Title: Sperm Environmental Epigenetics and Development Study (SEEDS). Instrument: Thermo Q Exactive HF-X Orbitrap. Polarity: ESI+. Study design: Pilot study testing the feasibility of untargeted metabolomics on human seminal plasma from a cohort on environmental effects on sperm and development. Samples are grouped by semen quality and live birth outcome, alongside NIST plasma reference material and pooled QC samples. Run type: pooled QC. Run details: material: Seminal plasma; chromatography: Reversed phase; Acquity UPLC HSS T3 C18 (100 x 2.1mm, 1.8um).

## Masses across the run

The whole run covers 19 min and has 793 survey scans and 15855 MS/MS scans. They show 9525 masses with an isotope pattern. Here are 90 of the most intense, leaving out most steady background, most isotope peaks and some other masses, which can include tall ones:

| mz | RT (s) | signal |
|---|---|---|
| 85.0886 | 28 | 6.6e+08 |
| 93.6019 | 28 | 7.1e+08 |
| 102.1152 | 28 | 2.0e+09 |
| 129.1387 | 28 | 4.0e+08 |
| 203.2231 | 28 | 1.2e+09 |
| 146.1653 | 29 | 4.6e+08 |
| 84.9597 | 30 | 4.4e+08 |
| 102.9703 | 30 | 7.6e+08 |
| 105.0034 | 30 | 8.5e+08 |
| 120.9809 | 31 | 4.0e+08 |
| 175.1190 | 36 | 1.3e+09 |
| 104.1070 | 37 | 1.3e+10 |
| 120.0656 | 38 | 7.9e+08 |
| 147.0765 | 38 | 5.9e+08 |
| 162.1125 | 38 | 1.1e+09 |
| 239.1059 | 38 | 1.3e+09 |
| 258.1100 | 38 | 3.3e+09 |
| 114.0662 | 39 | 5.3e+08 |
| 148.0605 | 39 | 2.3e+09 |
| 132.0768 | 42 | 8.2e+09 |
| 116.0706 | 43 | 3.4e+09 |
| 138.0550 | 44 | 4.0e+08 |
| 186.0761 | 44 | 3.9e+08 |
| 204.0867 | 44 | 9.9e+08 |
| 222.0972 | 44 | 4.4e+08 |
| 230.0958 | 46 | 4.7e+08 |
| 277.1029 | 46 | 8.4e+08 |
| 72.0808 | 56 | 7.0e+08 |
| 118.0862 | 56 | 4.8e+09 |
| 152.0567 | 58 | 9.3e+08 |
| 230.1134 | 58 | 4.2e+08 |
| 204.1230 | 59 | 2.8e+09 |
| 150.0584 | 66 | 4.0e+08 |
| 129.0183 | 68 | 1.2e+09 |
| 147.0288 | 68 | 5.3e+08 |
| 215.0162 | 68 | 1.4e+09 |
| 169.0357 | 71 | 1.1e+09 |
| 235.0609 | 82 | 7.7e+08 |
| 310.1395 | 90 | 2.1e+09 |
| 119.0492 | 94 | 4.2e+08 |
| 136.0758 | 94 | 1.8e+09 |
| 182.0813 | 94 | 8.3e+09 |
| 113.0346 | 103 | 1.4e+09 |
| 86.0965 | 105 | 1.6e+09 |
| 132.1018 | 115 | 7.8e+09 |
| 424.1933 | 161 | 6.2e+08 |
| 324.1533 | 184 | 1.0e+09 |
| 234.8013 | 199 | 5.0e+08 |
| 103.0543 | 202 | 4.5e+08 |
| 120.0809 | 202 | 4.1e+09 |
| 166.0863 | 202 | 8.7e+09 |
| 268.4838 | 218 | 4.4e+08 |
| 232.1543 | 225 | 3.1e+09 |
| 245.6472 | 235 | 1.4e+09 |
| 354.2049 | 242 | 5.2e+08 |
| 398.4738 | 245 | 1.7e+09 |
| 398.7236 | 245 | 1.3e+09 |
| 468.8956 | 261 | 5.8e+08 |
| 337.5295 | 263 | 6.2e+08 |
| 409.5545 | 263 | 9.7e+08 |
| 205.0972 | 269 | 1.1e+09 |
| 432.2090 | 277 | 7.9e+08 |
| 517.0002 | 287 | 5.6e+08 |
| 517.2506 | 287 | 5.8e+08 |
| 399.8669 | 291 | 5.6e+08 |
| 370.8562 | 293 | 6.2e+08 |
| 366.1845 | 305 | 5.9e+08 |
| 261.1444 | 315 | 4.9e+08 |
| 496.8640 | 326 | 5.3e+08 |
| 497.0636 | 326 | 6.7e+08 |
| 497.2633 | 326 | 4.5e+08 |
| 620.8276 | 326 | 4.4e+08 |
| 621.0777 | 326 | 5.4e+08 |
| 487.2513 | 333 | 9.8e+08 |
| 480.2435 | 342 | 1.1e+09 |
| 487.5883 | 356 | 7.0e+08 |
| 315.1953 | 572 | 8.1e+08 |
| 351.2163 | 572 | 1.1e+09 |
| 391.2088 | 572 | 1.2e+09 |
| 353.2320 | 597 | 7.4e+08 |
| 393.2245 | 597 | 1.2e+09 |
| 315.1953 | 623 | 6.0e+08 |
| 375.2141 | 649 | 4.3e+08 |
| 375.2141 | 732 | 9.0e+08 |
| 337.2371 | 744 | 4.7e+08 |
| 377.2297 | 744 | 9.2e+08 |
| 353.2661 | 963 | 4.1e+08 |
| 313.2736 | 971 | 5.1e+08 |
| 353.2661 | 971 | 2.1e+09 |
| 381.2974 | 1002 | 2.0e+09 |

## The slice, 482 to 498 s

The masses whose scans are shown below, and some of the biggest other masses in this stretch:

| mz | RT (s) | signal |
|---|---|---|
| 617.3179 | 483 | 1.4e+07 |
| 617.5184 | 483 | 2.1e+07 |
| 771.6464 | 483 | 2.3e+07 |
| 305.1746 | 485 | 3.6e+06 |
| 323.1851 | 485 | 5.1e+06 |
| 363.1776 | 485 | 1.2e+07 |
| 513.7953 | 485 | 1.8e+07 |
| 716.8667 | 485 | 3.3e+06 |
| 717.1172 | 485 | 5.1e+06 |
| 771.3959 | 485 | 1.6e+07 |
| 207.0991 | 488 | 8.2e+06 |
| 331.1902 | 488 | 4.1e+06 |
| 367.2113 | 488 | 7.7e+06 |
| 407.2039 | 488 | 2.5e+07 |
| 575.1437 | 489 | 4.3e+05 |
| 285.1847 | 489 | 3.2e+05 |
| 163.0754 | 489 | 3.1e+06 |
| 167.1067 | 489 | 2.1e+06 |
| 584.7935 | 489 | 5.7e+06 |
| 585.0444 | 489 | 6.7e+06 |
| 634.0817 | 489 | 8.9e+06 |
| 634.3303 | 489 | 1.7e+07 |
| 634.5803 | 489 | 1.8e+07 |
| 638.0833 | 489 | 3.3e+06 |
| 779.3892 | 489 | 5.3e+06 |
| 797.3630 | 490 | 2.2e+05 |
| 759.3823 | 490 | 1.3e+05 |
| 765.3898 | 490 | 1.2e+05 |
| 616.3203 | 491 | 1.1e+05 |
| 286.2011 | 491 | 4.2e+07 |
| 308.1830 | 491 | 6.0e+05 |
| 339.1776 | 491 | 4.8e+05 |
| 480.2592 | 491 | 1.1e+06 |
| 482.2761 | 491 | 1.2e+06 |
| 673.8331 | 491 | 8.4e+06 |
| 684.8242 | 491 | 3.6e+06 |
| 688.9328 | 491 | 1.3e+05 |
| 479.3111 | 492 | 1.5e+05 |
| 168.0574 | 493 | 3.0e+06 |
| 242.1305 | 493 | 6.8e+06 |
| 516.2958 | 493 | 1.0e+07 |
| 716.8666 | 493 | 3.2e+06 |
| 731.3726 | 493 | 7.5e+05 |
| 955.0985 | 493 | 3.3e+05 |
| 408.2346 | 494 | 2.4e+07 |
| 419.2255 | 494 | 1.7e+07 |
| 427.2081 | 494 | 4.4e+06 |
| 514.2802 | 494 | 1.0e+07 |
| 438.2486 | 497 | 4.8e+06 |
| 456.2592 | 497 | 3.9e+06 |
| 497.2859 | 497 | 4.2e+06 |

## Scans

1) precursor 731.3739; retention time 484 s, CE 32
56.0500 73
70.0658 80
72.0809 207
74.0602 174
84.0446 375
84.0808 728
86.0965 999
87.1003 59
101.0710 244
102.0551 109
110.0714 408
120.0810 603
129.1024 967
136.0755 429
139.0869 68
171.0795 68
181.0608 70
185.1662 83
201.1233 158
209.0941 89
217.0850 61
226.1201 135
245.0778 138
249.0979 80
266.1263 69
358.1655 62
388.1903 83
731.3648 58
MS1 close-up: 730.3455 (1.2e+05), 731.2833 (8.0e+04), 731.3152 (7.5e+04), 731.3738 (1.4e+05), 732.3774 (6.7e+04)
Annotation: Fragments with one fitting formula: 139.0869 C7H11N2O+, 136.0755 C8H10NO+, 129.1024 C6H13N2O+, 120.0810 C8H10N+, 110.0714 C5H8N3+, 102.0551 C4H8NO2+, 101.0710 C4H9N2O+, 86.0965 C5H12N+, 84.0808 C5H10N+, 84.0446 C4H6NO+, 74.0602 C3H8NO+, 72.0809 C4H10N+, 70.0658 C4H8N+, 56.0500 C3H6N+. Commonly read as 136.0755 (tyrosine immonium), 120.0810 (phenylalanine immonium), 110.0714 (histidine immonium), though other structures fit. No confident formula. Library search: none. The spectrum may be mixed.

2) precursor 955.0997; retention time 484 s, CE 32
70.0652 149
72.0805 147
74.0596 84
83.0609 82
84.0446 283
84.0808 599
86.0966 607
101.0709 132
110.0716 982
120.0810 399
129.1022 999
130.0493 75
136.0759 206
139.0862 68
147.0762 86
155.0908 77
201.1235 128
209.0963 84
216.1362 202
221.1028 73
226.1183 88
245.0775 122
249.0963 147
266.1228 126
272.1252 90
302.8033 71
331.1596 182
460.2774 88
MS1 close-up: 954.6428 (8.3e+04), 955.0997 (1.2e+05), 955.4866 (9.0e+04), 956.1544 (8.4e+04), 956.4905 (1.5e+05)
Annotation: Fragments with one fitting formula: 147.0762 C5H11N2O3+, 136.0759 C8H10NO+, 129.1022 C6H13N2O+, 120.0810 C8H10N+, 110.0716 C5H8N3+, 101.0709 C4H9N2O+, 86.0966 C5H12N+, 84.0808 C5H10N+, 84.0446 C4H6NO+, 83.0609 C4H7N2+, 74.0596 C3H8NO+, 72.0805 C4H10N+, 70.0652 C4H8N+. Commonly read as 136.0759 (tyrosine immonium), 120.0810 (phenylalanine immonium), 110.0716 (histidine immonium), though other structures fit. No confident formula. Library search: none. The spectrum may be mixed.

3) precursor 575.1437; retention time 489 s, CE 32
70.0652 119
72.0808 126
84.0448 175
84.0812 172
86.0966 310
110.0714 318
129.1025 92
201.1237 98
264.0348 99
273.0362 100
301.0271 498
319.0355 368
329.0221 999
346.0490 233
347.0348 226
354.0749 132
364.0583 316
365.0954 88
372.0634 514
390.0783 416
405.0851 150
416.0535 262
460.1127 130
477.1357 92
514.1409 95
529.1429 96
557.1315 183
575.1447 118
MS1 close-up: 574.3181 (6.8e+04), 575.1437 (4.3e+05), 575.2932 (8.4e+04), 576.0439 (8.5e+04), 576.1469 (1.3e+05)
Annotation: C26H20FN8O7+ fits the precursor's mass; [M+H]+ of C26H19FN8O7. Structure not assigned.
Annotated peaks:
  575.1447 precursor
  557.1315 C26H18FN8O6+ (loss of H2O)
  110.0714 C5H8N3+
  84.0812 C5H10N+
  84.0448 C4H6NO+
  72.0808 C4H10N+
  70.0652 C4H8N+

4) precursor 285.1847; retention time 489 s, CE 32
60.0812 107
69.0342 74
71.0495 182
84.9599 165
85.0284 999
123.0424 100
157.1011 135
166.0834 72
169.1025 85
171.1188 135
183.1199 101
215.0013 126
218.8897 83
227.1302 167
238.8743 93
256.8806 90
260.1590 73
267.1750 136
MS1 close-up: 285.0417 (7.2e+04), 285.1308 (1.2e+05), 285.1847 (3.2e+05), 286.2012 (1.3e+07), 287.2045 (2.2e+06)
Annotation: Mass differences fit H2O to 267.1750. Fragments with one fitting formula: 157.1011 C12H13+, 85.0284 C4H5O2+, 71.0495 C4H7O+, 60.0812 C3H10N+. Commonly read as 85.0284 (the acylcarnitine marker), though other structures fit. No confident formula. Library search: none.

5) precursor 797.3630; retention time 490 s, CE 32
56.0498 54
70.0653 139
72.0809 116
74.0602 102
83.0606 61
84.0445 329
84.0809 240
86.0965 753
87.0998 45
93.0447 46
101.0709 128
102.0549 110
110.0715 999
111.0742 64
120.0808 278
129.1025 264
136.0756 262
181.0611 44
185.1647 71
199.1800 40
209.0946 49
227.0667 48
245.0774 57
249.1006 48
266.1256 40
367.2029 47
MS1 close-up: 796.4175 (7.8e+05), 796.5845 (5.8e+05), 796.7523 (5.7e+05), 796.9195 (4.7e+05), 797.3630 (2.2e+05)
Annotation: Fragments with one fitting formula: 136.0756 C8H10NO+, 129.1025 C6H13N2O+, 120.0808 C8H10N+, 110.0715 C5H8N3+, 102.0549 C4H8NO2+, 101.0709 C4H9N2O+, 86.0965 C5H12N+, 84.0809 C5H10N+, 84.0445 C4H6NO+, 83.0606 C4H7N2+, 74.0602 C3H8NO+, 72.0809 C4H10N+, 70.0653 C4H8N+, 56.0498 C3H6N+. Commonly read as 136.0756 (tyrosine immonium), 120.0808 (phenylalanine immonium), 110.0715 (histidine immonium), though other structures fit. No confident formula. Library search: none. The spectrum may be mixed.

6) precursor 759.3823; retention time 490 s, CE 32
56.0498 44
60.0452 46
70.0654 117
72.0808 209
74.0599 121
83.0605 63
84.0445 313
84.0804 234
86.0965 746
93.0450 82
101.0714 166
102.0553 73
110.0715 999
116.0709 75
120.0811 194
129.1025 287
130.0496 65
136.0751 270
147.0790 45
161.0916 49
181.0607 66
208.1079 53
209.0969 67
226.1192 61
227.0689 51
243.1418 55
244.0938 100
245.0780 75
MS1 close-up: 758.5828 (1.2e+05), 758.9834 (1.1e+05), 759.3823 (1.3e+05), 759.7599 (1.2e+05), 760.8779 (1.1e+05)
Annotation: Fragments with one fitting formula: 130.0496 C5H8NO3+, 129.1025 C6H13N2O+, 120.0811 C8H10N+, 116.0709 C5H10NO2+, 110.0715 C5H8N3+, 102.0553 C4H8NO2+, 101.0714 C4H9N2O+, 93.0450 C5H5N2+, 86.0965 C5H12N+, 84.0804 C5H10N+, 84.0445 C4H6NO+, 83.0605 C4H7N2+, 74.0599 C3H8NO+, 72.0808 C4H10N+, 70.0654 C4H8N+. Commonly read as 120.0811 (phenylalanine immonium), 110.0715 (histidine immonium), 86.0965 (leucine or isoleucine immonium), though other structures fit. No confident formula. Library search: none. The spectrum may be mixed.

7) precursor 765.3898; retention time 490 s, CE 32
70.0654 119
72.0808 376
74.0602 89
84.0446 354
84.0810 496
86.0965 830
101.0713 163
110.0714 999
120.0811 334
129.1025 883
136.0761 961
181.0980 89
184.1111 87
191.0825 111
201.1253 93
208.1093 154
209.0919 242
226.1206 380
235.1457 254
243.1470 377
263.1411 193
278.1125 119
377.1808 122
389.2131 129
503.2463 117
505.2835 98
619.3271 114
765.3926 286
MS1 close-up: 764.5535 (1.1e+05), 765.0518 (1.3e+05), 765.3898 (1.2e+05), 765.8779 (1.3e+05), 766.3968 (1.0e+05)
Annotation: Fragments with one fitting formula: 136.0761 C8H10NO+, 129.1025 C6H13N2O+, 120.0811 C8H10N+, 110.0714 C5H8N3+, 101.0713 C4H9N2O+, 86.0965 C5H12N+, 84.0810 C5H10N+, 84.0446 C4H6NO+, 74.0602 C3H8NO+, 72.0808 C4H10N+, 70.0654 C4H8N+. Commonly read as 136.0761 (tyrosine immonium), 120.0811 (phenylalanine immonium), 110.0714 (histidine immonium), though other structures fit. No confident formula. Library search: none. The spectrum may be mixed.

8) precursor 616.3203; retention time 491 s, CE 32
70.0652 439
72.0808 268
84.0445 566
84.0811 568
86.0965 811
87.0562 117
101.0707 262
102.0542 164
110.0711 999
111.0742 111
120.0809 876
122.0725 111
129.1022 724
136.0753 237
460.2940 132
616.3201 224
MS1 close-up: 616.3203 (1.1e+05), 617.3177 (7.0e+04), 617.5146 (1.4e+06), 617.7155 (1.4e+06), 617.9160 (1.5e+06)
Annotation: Fragments with one fitting formula: 129.1022 C6H13N2O+, 120.0809 C8H10N+, 110.0711 C5H8N3+, 101.0707 C4H9N2O+, 86.0965 C5H12N+, 84.0811 C5H10N+, 84.0445 C4H6NO+, 72.0808 C4H10N+, 70.0652 C4H8N+. Commonly read as 120.0809 (phenylalanine immonium), 110.0711 (histidine immonium), 86.0965 (leucine or isoleucine immonium), though other structures fit. No confident formula. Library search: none. The spectrum may be mixed.

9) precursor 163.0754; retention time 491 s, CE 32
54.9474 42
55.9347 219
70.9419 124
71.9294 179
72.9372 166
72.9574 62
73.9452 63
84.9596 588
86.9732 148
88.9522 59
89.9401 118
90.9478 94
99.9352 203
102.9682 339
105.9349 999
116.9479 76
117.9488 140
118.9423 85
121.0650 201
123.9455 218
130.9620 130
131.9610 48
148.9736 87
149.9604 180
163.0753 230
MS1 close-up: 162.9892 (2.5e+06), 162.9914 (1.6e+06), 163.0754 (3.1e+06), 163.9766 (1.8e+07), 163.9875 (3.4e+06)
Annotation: Likely inorganic or metal-containing ion. The spectrum may be mixed.

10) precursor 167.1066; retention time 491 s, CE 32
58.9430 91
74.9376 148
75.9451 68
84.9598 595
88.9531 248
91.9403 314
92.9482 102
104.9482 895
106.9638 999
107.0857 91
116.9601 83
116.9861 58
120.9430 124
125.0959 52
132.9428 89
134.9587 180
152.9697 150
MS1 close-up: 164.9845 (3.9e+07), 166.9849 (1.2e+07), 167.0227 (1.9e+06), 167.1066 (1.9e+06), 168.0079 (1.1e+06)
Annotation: Likely inorganic or metal-containing ion. The spectrum may be mixed.

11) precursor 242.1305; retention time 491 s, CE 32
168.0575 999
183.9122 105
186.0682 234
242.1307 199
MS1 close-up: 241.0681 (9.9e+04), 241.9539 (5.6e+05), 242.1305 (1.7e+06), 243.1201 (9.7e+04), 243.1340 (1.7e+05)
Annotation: [M+H]+ of C13H20ClNO, probably threo-Dihydrobupropion, CC(NC(C)(C)C)C(O)c1cccc(Cl)c1.
Candidates for C13H20ClNO [M+H]+, with the chance of each:
  threo-Dihydrobupropion, CC(NC(C)(C)C)C(O)c1cccc(Cl)c1 0.79
  CC(NC(C)(C)C)C(O)c1ccccc1Cl (in silico) 0.03
  something else 0.18
Annotated peaks:
  242.1307 precursor
  186.0682 C9H13ClNO+ (loss of C4H8)
  168.0575 C9H11ClN+ (loss of C4H10O)

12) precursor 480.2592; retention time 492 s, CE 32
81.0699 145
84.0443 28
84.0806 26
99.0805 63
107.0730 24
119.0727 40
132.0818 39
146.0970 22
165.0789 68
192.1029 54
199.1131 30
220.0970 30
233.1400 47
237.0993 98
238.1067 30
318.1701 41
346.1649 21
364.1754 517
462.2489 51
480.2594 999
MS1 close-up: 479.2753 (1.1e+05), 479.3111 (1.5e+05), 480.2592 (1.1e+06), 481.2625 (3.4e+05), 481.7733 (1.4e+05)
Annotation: Tentative composition C25H38NO8+. This scan alone may not settle the call.
Annotated peaks:
  480.2594 precursor
  462.2489 C25H36NO7+ (loss of H2O)
  364.1754 C19H26NO6+
  346.1649 C19H24NO5+
  318.1701 C18H24NO4+
  238.1067 C12H16NO4+
  237.0993 C12H15NO4+•
  220.0970 C12H14NO3+
  192.1029 C11H14NO2+
  165.0789 C9H11NO2+•
  146.0970 C10H12N+
  132.0818 C9H10N+
  99.0805 C6H11O+
  84.0806 C5H10N+
  84.0443 C4H6NO+
  81.0699 C6H9+

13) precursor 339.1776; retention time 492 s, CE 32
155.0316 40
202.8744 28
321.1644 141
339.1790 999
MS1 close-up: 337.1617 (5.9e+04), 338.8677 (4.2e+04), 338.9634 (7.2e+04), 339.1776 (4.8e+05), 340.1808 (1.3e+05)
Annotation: Tentative composition C16H28NaO6+. This scan alone may not settle the call.

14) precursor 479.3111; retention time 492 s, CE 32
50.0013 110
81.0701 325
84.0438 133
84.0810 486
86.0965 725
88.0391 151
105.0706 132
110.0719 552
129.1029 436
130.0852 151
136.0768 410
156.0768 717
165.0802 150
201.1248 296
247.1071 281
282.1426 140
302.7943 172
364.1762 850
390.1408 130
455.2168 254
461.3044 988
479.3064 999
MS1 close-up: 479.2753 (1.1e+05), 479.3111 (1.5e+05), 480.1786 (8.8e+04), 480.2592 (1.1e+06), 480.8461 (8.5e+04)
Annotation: Fragments with one fitting formula: 156.0768 C6H10N3O2+, 129.1029 C6H13N2O+, 88.0391 C3H6NO2+, 86.0965 C5H12N+, 84.0810 C5H10N+, 81.0701 C6H9+. Commonly read as 86.0965 (leucine or isoleucine immonium), 84.0810 (lysine or pipecolate immonium), though other structures fit. No confident formula. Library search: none. The spectrum may be mixed.

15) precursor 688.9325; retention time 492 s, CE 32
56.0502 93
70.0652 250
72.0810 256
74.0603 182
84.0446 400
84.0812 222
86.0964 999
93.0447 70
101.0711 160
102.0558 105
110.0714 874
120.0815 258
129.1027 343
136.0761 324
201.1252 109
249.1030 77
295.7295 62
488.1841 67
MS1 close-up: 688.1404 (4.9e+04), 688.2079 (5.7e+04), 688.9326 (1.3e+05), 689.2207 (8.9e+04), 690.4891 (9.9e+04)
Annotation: Fragments with one fitting formula: 136.0761 C8H10NO+, 129.1027 C6H13N2O+, 120.0815 C8H10N+, 110.0714 C5H8N3+, 101.0711 C4H9N2O+, 93.0447 C5H5N2+, 86.0964 C5H12N+, 84.0812 C5H10N+, 84.0446 C4H6NO+, 74.0603 C3H8NO+, 72.0810 C4H10N+, 70.0652 C4H8N+. Commonly read as 136.0761 (tyrosine immonium), 120.0815 (phenylalanine immonium), 110.0714 (histidine immonium), though other structures fit. No confident formula. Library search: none. The spectrum may be mixed.

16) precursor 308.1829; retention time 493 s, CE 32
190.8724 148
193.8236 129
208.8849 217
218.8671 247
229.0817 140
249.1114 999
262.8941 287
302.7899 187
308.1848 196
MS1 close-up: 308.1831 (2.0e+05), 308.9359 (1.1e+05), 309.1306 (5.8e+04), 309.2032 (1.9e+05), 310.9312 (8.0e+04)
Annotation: Composition C15H27NNaO4+; not identified further. Another ion of the same compound would help confirm this. Much of the strong signal is not assigned to this ion.

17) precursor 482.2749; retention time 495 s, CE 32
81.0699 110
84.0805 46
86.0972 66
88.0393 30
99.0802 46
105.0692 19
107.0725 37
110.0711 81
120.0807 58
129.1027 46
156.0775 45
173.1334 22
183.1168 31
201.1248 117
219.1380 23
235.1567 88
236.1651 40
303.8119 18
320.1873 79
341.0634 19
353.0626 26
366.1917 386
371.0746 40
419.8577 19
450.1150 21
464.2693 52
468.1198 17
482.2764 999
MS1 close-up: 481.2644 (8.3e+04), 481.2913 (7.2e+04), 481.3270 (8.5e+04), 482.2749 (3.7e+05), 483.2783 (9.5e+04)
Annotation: Fragments with one fitting formula: 129.1027 C6H13N2O+, 120.0807 C8H10N+, 110.0711 C5H8N3+, 99.0802 C6H11O+, 88.0393 C3H6NO2+, 84.0805 C5H10N+, 81.0699 C6H9+. Commonly read as 120.0807 (phenylalanine immonium), 110.0711 (histidine immonium), though other structures fit. No confident formula. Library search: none.

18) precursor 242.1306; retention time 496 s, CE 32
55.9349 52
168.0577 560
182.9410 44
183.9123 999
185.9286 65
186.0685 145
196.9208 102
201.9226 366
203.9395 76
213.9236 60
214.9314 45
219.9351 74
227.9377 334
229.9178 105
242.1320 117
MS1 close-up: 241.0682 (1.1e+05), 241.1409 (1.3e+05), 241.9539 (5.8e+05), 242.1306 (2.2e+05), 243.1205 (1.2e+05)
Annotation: [M+H]+ of C13H20ClNO, probably threo-Dihydrobupropion, CC(NC(C)(C)C)C(O)c1cccc(Cl)c1. Much of the strong signal is not assigned to this ion. The spectrum may be mixed.

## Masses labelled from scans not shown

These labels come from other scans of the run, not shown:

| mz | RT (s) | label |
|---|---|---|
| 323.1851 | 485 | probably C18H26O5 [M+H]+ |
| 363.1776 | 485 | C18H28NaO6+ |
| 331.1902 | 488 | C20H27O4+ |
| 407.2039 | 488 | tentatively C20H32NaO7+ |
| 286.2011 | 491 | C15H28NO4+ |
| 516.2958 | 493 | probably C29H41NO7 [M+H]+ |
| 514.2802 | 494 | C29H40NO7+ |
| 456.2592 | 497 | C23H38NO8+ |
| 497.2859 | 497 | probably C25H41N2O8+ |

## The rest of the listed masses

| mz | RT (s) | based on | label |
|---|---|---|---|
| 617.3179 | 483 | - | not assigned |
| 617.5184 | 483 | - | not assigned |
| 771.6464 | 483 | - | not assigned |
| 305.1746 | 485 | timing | probably [M+H-H2O]+ of the molecule that gives 323.1851 (C18H26O5) |
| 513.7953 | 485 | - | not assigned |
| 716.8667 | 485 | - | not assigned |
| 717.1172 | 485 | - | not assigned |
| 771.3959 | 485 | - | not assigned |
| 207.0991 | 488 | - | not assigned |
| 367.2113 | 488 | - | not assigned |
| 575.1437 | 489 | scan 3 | probably C26H19FN8O7 [M+H]+ |
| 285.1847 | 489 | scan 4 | not assigned |
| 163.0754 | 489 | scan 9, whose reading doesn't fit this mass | not assigned |
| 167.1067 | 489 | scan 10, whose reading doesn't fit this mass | not assigned |
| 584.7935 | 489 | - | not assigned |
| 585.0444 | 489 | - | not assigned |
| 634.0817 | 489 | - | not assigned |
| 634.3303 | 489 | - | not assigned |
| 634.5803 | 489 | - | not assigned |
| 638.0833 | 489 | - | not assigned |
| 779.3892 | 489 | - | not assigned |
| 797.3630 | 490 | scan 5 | not assigned |
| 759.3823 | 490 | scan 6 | not assigned |
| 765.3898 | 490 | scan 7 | not assigned |
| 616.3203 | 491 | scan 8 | not assigned |
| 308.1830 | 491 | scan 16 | probably C15H27NNaO4+ (the spectrum may be mixed) |
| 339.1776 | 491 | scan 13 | tentatively C16H28NaO6+ |
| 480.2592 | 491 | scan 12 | tentatively C25H38NO8+ |
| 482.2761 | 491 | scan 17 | not assigned |
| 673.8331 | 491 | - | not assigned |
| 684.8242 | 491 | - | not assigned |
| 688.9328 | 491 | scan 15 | not assigned |
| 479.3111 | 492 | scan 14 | not assigned |
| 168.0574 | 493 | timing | probably an in-source fragment of the molecule that gives 242.1305 (likely threo-Dihydrobupropion) |
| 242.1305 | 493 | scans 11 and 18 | likely threo-Dihydrobupropion, C13H20ClNO [M+H]+ |
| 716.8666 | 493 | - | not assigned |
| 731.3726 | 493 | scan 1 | not assigned |
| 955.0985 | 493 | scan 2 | not assigned |
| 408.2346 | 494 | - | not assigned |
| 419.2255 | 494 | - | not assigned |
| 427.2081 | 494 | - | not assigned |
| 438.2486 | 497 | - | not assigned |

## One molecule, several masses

- At 485 s, 2 masses probably come from one molecule, C18H26O5: 323.1851 [M+H]+ and 305.1746 [M+H-H2O]+.
- At 493 s, 2 masses probably come from one molecule, likely threo-Dihydrobupropion (C13H20ClNO): 242.1305 [M+H]+ and 168.0574 fragment.